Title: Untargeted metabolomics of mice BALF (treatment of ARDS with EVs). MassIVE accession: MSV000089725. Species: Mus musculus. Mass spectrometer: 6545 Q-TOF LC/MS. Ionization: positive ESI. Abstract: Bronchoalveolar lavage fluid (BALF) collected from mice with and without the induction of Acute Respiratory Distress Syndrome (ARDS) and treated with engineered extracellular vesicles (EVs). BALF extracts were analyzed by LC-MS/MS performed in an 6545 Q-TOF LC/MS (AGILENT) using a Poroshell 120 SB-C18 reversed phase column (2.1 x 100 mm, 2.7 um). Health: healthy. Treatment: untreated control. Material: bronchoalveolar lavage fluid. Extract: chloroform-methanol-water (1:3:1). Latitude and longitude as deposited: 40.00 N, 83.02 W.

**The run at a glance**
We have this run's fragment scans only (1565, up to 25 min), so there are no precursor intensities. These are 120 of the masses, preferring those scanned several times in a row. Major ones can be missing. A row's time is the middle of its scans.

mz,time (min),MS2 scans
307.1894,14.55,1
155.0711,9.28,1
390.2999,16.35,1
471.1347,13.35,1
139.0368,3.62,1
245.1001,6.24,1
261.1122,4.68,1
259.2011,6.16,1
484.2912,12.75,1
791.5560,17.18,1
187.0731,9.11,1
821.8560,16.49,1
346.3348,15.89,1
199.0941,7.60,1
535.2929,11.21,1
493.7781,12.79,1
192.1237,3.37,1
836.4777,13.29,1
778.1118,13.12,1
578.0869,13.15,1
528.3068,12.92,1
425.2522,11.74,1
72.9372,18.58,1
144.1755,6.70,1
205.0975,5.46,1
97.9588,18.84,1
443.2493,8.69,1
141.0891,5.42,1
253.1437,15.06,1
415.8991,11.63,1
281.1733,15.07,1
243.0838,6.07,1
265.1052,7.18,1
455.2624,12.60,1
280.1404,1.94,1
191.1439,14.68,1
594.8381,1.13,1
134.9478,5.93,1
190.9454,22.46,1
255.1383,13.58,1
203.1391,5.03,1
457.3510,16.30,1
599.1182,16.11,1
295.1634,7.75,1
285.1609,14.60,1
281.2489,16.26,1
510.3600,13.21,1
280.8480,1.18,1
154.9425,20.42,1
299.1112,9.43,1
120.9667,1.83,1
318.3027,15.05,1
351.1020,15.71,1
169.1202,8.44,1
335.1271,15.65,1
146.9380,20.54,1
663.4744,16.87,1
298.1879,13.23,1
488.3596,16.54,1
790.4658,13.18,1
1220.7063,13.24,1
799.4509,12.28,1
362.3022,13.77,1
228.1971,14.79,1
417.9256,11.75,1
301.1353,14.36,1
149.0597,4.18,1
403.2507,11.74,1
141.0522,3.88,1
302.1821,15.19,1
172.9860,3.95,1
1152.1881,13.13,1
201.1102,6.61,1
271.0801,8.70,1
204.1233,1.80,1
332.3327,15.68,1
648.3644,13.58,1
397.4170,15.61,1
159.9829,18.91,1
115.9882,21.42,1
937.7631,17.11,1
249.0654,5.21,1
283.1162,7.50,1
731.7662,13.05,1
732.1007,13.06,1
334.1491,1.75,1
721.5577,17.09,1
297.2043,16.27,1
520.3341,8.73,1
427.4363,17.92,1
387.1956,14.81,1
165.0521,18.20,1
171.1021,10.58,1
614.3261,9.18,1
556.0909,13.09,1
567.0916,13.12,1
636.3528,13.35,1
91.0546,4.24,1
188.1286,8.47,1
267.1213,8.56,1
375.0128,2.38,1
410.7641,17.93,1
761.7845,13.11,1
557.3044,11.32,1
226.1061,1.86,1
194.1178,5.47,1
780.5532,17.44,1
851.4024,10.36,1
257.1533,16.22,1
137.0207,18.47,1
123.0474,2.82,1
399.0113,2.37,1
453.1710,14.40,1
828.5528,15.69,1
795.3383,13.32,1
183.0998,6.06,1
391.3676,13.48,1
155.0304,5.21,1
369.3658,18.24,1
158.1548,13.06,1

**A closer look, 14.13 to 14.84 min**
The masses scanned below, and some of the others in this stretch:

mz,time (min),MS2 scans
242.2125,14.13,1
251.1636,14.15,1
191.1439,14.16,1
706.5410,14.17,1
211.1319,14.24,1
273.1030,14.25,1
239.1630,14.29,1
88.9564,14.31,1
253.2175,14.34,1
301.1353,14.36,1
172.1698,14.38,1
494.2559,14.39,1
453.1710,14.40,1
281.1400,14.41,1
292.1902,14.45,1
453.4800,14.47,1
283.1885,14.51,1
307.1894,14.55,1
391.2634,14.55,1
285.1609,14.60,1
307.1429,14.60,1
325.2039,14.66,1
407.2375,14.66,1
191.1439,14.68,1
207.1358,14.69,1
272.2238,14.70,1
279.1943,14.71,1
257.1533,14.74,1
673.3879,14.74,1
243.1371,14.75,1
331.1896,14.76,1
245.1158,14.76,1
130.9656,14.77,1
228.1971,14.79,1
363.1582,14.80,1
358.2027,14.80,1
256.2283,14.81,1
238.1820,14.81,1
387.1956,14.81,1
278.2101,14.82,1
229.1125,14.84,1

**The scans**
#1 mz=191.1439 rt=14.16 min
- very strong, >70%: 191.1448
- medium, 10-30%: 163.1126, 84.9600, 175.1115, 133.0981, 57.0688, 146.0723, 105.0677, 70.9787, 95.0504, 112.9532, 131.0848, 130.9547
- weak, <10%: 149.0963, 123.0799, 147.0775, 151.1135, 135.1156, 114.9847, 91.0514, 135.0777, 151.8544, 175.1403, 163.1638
Likely formula C13H18O ([M+H]+, ion C13H19O+).

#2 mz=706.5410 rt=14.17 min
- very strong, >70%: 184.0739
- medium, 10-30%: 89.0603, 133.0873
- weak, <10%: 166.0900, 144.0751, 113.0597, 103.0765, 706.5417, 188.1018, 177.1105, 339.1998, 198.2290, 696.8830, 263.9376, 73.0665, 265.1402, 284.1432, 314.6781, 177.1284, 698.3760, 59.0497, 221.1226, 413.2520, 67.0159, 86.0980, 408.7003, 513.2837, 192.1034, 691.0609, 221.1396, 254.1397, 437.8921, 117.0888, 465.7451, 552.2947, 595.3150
PC 30:0, C38H76NO8P, [M+H]+; phosphatidylcholine by its class-specific fragments. Sum composition; the individual chains are not resolved.
Peak assignments: 706.5417: precursor; 184.0739: C5H15NO4P+; 113.0597: C6H9O2+; 103.0765: C5H11O2+

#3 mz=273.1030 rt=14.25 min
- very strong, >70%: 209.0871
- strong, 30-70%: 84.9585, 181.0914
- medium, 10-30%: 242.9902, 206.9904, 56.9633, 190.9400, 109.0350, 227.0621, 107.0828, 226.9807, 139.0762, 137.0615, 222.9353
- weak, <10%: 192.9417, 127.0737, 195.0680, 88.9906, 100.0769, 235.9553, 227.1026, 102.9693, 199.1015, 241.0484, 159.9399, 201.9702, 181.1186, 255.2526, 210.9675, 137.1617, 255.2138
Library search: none. No confident formula. Precursor loses CH2O2 + H2O to 209.0871.

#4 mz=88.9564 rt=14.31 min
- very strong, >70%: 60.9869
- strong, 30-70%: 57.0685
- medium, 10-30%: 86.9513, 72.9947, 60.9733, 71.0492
Likely inorganic or metal-containing ion.

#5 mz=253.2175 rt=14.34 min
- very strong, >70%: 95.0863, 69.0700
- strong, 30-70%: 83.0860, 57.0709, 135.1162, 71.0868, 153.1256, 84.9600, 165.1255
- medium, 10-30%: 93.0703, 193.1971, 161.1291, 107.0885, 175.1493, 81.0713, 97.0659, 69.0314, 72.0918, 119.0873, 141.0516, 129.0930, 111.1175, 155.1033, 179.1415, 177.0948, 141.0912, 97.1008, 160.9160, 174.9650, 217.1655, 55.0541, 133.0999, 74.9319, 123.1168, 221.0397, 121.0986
The ion is C16H29O2+.
Peak assignments: 175.1493: C13H19+; 141.0912: C8H13O2+ loss of C8H16; 135.1162: C10H15+ loss of C6H14O2; 123.1168: C9H15+ loss of C7H14O2; 111.1175: C8H15+ loss of C8H14O2; 97.1008: C7H13+ loss of C9H16O2; 97.0659: C6H9O+ loss of C10H20O; 95.0863: C7H11+ loss of C9H18O2; 93.0703: C7H9+ loss of C9H20O2; 83.0860: C6H11+ loss of C10H18O2; 71.0868: C5H11+ loss of C11H18O2; 69.0700: C5H9+ loss of C11H20O2; 57.0709: C4H9+ loss of C12H20O2; 55.0541: C4H7+ loss of C12H22O2

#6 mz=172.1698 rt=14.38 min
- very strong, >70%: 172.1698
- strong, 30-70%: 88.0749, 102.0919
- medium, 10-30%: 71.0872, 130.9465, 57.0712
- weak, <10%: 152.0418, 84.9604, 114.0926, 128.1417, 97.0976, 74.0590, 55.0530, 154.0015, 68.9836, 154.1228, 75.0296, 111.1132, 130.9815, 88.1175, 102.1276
Likely formula C10H21NO ([M+H]+, ion C10H22NO+).
Peak assignments: 172.1698: precursor; 114.0926: C6H12NO+ loss of C4H10; 102.0919: C5H12NO+ loss of C5H10; 88.0749: C4H10NO+ loss of C6H12; 74.0590: C3H8NO+ loss of C7H14; 57.0712: C4H9+ loss of C6H13NO

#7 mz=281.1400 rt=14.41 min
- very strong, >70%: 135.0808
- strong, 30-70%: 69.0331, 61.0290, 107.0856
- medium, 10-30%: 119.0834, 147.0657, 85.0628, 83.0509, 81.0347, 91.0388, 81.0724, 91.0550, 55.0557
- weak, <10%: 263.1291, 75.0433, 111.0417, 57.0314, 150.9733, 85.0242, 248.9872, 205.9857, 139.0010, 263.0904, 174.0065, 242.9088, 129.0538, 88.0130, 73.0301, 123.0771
The ion is C15H21O5+.
Peak assignments: 263.1291: C15H19O4+ loss of H2O; 147.0657: C6H11O4+ loss of C9H10O; 135.0808: C9H11O+ loss of C6H10O4; 107.0856: C8H11+ loss of C7H10O5; 91.0550: C7H7+ loss of C8H14O5; 91.0388: C3H7O3+ loss of C12H14O2; 81.0347: C5H5O+; 75.0433: C3H7O2+; 69.0331: C4H5O+; 61.0290: C2H5O2+
Structure candidates for C15H22O6 [M+H-H2O]+, most likely first: Cc1ccc(C2OC(CO)C(O)C(C(O)CO)O2)cc1C: 0.18; Cc1ccc(C2OCC(O)C(C(O)C(O)CO)O2)cc1C: 0.08; not listed: 0.74

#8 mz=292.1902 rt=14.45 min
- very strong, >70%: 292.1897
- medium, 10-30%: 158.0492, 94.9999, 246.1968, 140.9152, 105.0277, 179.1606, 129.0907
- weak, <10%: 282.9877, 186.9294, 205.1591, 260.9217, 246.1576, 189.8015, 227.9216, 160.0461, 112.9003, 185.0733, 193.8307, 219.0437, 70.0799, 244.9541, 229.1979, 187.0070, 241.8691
Ion formula probably C15H27NNaO3+. This ion alone may not settle the call.

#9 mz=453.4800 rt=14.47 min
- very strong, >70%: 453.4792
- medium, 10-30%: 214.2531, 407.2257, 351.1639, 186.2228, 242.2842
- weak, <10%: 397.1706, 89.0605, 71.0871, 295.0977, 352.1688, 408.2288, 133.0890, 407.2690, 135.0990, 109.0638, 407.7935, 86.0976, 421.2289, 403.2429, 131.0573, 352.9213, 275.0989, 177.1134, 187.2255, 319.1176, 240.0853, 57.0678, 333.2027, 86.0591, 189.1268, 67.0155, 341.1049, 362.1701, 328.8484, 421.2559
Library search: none. No confident formula.

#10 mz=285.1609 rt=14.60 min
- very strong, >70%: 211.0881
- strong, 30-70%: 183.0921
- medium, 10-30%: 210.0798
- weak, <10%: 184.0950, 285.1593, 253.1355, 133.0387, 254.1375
Likely formula C17H20N2O2 ([M+H]+, ion C17H21N2O2+).
Peak assignments: 285.1593: precursor; 211.0881: C13H11N2O+ loss of C4H10O; 210.0798: C13H10N2O+•; 183.0921: C12H11N2+ loss of C5H10O2

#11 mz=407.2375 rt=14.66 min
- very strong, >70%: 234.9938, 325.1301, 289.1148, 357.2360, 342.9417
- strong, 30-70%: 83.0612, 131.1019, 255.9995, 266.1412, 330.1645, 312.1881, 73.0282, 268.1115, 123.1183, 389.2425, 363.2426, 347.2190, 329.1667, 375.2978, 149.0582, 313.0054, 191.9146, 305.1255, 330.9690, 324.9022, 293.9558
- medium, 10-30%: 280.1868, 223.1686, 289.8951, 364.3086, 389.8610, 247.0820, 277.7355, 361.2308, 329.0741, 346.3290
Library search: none. No confident formula. Precursor loses CH2O2 to 361.2308.

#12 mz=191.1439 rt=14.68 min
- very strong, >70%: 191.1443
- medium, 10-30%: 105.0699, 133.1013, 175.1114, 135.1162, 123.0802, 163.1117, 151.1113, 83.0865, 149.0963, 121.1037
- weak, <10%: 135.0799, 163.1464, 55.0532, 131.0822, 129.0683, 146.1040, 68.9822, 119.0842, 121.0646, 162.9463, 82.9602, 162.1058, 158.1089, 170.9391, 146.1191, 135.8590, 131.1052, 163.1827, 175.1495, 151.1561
The ion is C13H19O+.
Peak assignments: 191.1443: precursor; 175.1114: C12H15O+ loss of CH4; 163.1117: C11H15O+ loss of C2H4; 158.1089: C12H14+•; 151.1113: C10H15O+ loss of C3H4; 149.0963: C10H13O+ loss of C3H6; 135.1162: C10H15+ loss of C3H4O; 135.0799: C9H11O+ loss of C4H8; 133.1013: C10H13+ loss of C3H6O; 123.0802: C8H11O+ loss of C5H8; 121.0646: C8H9O+ loss of C5H10; 105.0699: C8H9+ loss of C5H10O; 83.0865: C6H11+ loss of C7H8O; 55.0532: C4H7+ loss of C9H12O
Structure candidates for C13H18O [M+H]+, most likely first: 4-[(E)-but-2-enylidene]-3,5,5-trimethylcyclohex-2-en-1-one, CC=CC=C1C(C)=CC(=O)CC1(C)C: 0.19; 3-(4-Isopropylphenyl)isobutyraldehyde, CC(C=O)Cc1ccc(C(C)C)cc1: 0.03; not listed: 0.78

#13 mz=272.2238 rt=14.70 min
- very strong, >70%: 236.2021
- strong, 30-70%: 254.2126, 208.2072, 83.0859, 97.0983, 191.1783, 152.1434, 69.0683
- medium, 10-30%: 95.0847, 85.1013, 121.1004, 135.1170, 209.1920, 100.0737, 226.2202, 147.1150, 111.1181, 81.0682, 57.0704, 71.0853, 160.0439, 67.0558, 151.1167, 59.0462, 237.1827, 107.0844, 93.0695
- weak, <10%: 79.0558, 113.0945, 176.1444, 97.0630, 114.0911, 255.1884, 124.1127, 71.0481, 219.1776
Likely formula C15H29NO3 ([M+H]+, ion C15H30NO3+).
Peak assignments: 254.2126: C15H28NO2+ loss of H2O; 236.2021: C15H26NO+ loss of 2 H2O; 208.2072: C14H26N+ loss of CH2O2 + H2O; 191.1783: C14H23+; 176.1444: C12H18N+; 152.1434: C10H18N+ loss of C5H12O3; 135.1170: C10H15+; 124.1127: C8H14N+ loss of C7H16O3; 121.1004: C9H13+; 114.0911: C6H12NO+ loss of C9H18O2; 111.1181: C8H15+ loss of C7H15NO3; 95.0847: C7H11+ loss of C8H19NO3; 93.0695: C7H9+; 85.1013: C6H13+ loss of C9H17NO3; 83.0859: C6H11+ loss of C9H19NO3; 71.0853: C5H11+; 71.0481: C4H7O+; 57.0704: C4H9+
Structure candidates for C15H29NO3 [M+H]+, most likely first: 15-amino-15-oxopentadecanoic acid, NC(=O)CCCCCCCCCCCCCC(=O)O (in silico): 0.12; not listed: 0.88

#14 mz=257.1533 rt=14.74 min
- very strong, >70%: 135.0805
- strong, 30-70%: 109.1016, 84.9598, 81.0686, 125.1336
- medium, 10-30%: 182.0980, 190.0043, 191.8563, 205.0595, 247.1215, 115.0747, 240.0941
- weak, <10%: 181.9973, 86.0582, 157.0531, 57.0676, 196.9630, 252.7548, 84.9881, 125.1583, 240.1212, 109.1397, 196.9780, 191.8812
Tentatively Xylenol, Cc1cc(Cc2cc(C)c(O)c(C)c2)cc(C)c1O or a related isomer (C17H20O2, [M+H]+).
Peak assignments: 135.0805: C9H11O+ loss of C8H10O; 125.1336: C9H17+ loss of C8H4O2; 115.0747: C6H11O2+ loss of C11H10; 109.1016: C8H13+ loss of C9H8O2
Structure candidates for C17H20O2 [M+H]+, most likely first: Xylenol, Cc1cc(Cc2cc(C)c(O)c(C)c2)cc(C)c1O: 0.33; not listed: 0.67

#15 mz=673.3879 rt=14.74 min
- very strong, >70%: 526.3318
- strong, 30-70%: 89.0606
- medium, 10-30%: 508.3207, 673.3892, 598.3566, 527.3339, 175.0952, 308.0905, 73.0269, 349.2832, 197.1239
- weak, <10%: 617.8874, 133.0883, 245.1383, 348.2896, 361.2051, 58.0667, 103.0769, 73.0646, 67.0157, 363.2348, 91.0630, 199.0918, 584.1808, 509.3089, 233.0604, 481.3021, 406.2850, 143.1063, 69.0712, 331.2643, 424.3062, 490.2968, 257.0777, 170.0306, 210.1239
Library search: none. No confident formula. Precursor loses C2H5NO2 to 598.3566, C12H20O10 to 349.2832.

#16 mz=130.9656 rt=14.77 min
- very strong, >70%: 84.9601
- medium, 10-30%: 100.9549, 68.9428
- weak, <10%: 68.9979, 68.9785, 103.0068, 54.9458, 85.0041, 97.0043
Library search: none. No confident formula. Precursor loses CH2O to 100.9549, CH2O2 to 84.9601.

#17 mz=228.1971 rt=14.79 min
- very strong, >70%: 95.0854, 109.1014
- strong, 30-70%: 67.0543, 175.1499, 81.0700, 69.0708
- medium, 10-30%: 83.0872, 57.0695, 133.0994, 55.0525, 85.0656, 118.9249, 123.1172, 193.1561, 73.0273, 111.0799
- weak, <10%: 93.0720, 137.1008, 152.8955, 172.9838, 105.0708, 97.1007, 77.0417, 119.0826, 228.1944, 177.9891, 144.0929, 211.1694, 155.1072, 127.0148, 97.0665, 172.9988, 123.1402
The ion is C13H26NO2+.
Peak assignments: 228.1944: precursor; 123.1172: C9H15+ loss of C4H11NO2; 111.0799: C7H11O+ loss of C6H15NO; 109.1014: C8H13+ loss of C5H13NO2; 105.0708: C8H9+; 97.1007: C7H13+ loss of C6H13NO2; 95.0854: C7H11+ loss of C6H15NO2; 85.0656: C5H9O+ loss of C8H17NO; 81.0700: C6H9+ loss of C7H17NO2; 69.0708: C5H9+ loss of C8H17NO2; 67.0543: C5H7+ loss of C8H19NO2; 57.0695: C4H9+ loss of C9H17NO2

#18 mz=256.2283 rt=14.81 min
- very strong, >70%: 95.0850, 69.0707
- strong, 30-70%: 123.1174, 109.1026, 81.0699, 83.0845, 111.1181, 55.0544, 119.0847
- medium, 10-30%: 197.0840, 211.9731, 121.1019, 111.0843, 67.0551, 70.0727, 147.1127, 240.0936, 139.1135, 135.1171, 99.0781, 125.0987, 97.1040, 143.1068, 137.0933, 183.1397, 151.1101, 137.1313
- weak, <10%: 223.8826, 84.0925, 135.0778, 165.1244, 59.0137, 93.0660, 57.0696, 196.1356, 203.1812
The ion is C15H30NO2+.
Peak assignments: 203.1812: C15H23+ loss of 2 H2O + NH3; 143.1068: C8H15O2+ loss of C7H15N; 135.1171: C10H15+; 123.1174: C9H15+ loss of C6H15NO2; 121.1019: C9H13+; 119.0847: C9H11+; 111.1181: C8H15+ loss of C7H15NO2; 95.0850: C7H11+ loss of C8H19NO2; 83.0845: C6H11+ loss of C9H19NO2; 81.0699: C6H9+ loss of C9H21NO2; 69.0707: C5H9+ loss of C10H21NO2; 67.0551: C5H7+ loss of C10H23NO2; 59.0137: C2H3O2+ loss of C13H27N; 57.0696: C4H9+ loss of C11H21NO2; 55.0544: C4H7+

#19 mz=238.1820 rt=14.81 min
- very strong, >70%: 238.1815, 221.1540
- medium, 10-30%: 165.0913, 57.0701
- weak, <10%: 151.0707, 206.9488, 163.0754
The ion is C14H24NO2+.
Peak assignments: 238.1815: precursor; 221.1540: C14H21O2+ loss of NH3; 165.0913: C10H13O2+ loss of C4H11N; 57.0701: C4H9+ loss of C10H15NO2

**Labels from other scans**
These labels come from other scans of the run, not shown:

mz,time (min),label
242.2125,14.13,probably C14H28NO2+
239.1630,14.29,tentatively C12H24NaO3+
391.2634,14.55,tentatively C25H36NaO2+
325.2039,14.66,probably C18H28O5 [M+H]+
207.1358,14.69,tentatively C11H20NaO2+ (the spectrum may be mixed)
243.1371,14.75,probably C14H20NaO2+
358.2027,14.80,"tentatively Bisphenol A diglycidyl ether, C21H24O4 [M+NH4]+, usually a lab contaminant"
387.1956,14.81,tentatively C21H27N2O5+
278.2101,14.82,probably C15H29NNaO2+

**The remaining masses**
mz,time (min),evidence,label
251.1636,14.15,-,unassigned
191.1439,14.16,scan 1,probably C13H18O [M+H]+
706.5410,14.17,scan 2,"PC 30:0, C38H76NO8P [M+H]+"
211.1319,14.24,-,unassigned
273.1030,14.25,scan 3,unassigned
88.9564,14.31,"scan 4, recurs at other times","probably an inorganic or metal-containing ion (perhaps background, or a peak's tail)"
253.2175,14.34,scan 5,C16H29O2+
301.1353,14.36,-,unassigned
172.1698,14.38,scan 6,probably C10H21NO [M+H]+
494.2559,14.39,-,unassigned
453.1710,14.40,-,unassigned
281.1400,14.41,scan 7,C15H21O5+
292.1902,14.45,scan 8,tentatively C15H27NNaO3+
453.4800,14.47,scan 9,unassigned
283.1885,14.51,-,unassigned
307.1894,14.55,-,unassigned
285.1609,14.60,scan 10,probably C17H20N2O2 [M+H]+
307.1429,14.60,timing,probably [M+Na]+ of the molecule that gives 285.1609 (C17H20N2O2)
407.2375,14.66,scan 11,unassigned
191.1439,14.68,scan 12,C13H19O+
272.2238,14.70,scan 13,probably C15H29NO3 [M+H]+
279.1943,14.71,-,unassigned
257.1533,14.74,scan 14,"tentatively Xylenol or an isomer, C17H20O2 [M+H]+, usually a lab contaminant"
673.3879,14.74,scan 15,unassigned
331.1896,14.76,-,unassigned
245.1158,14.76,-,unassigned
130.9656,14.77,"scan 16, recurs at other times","unassigned (perhaps background, or a peak's tail)"
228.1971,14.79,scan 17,C13H26NO2+
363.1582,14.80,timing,"probably [M+Na]+ of the molecule that gives 358.2027 (tentatively Bisphenol A diglycidyl ether), usually a lab contaminant"
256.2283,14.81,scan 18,C15H30NO2+
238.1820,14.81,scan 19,C14H24NO2+
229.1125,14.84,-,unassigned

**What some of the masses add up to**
- At 14.60 min, 2 masses probably come from one molecule, C17H20N2O2: 285.1609 [M+H]+ and 307.1429 [M+Na]+.
- At 14.80 min, 2 masses probably come from one molecule, tentatively Bisphenol A diglycidyl ether (C21H24O4), usually a lab contaminant: 358.2027 [M+NH4]+ and 363.1582 [M+Na]+.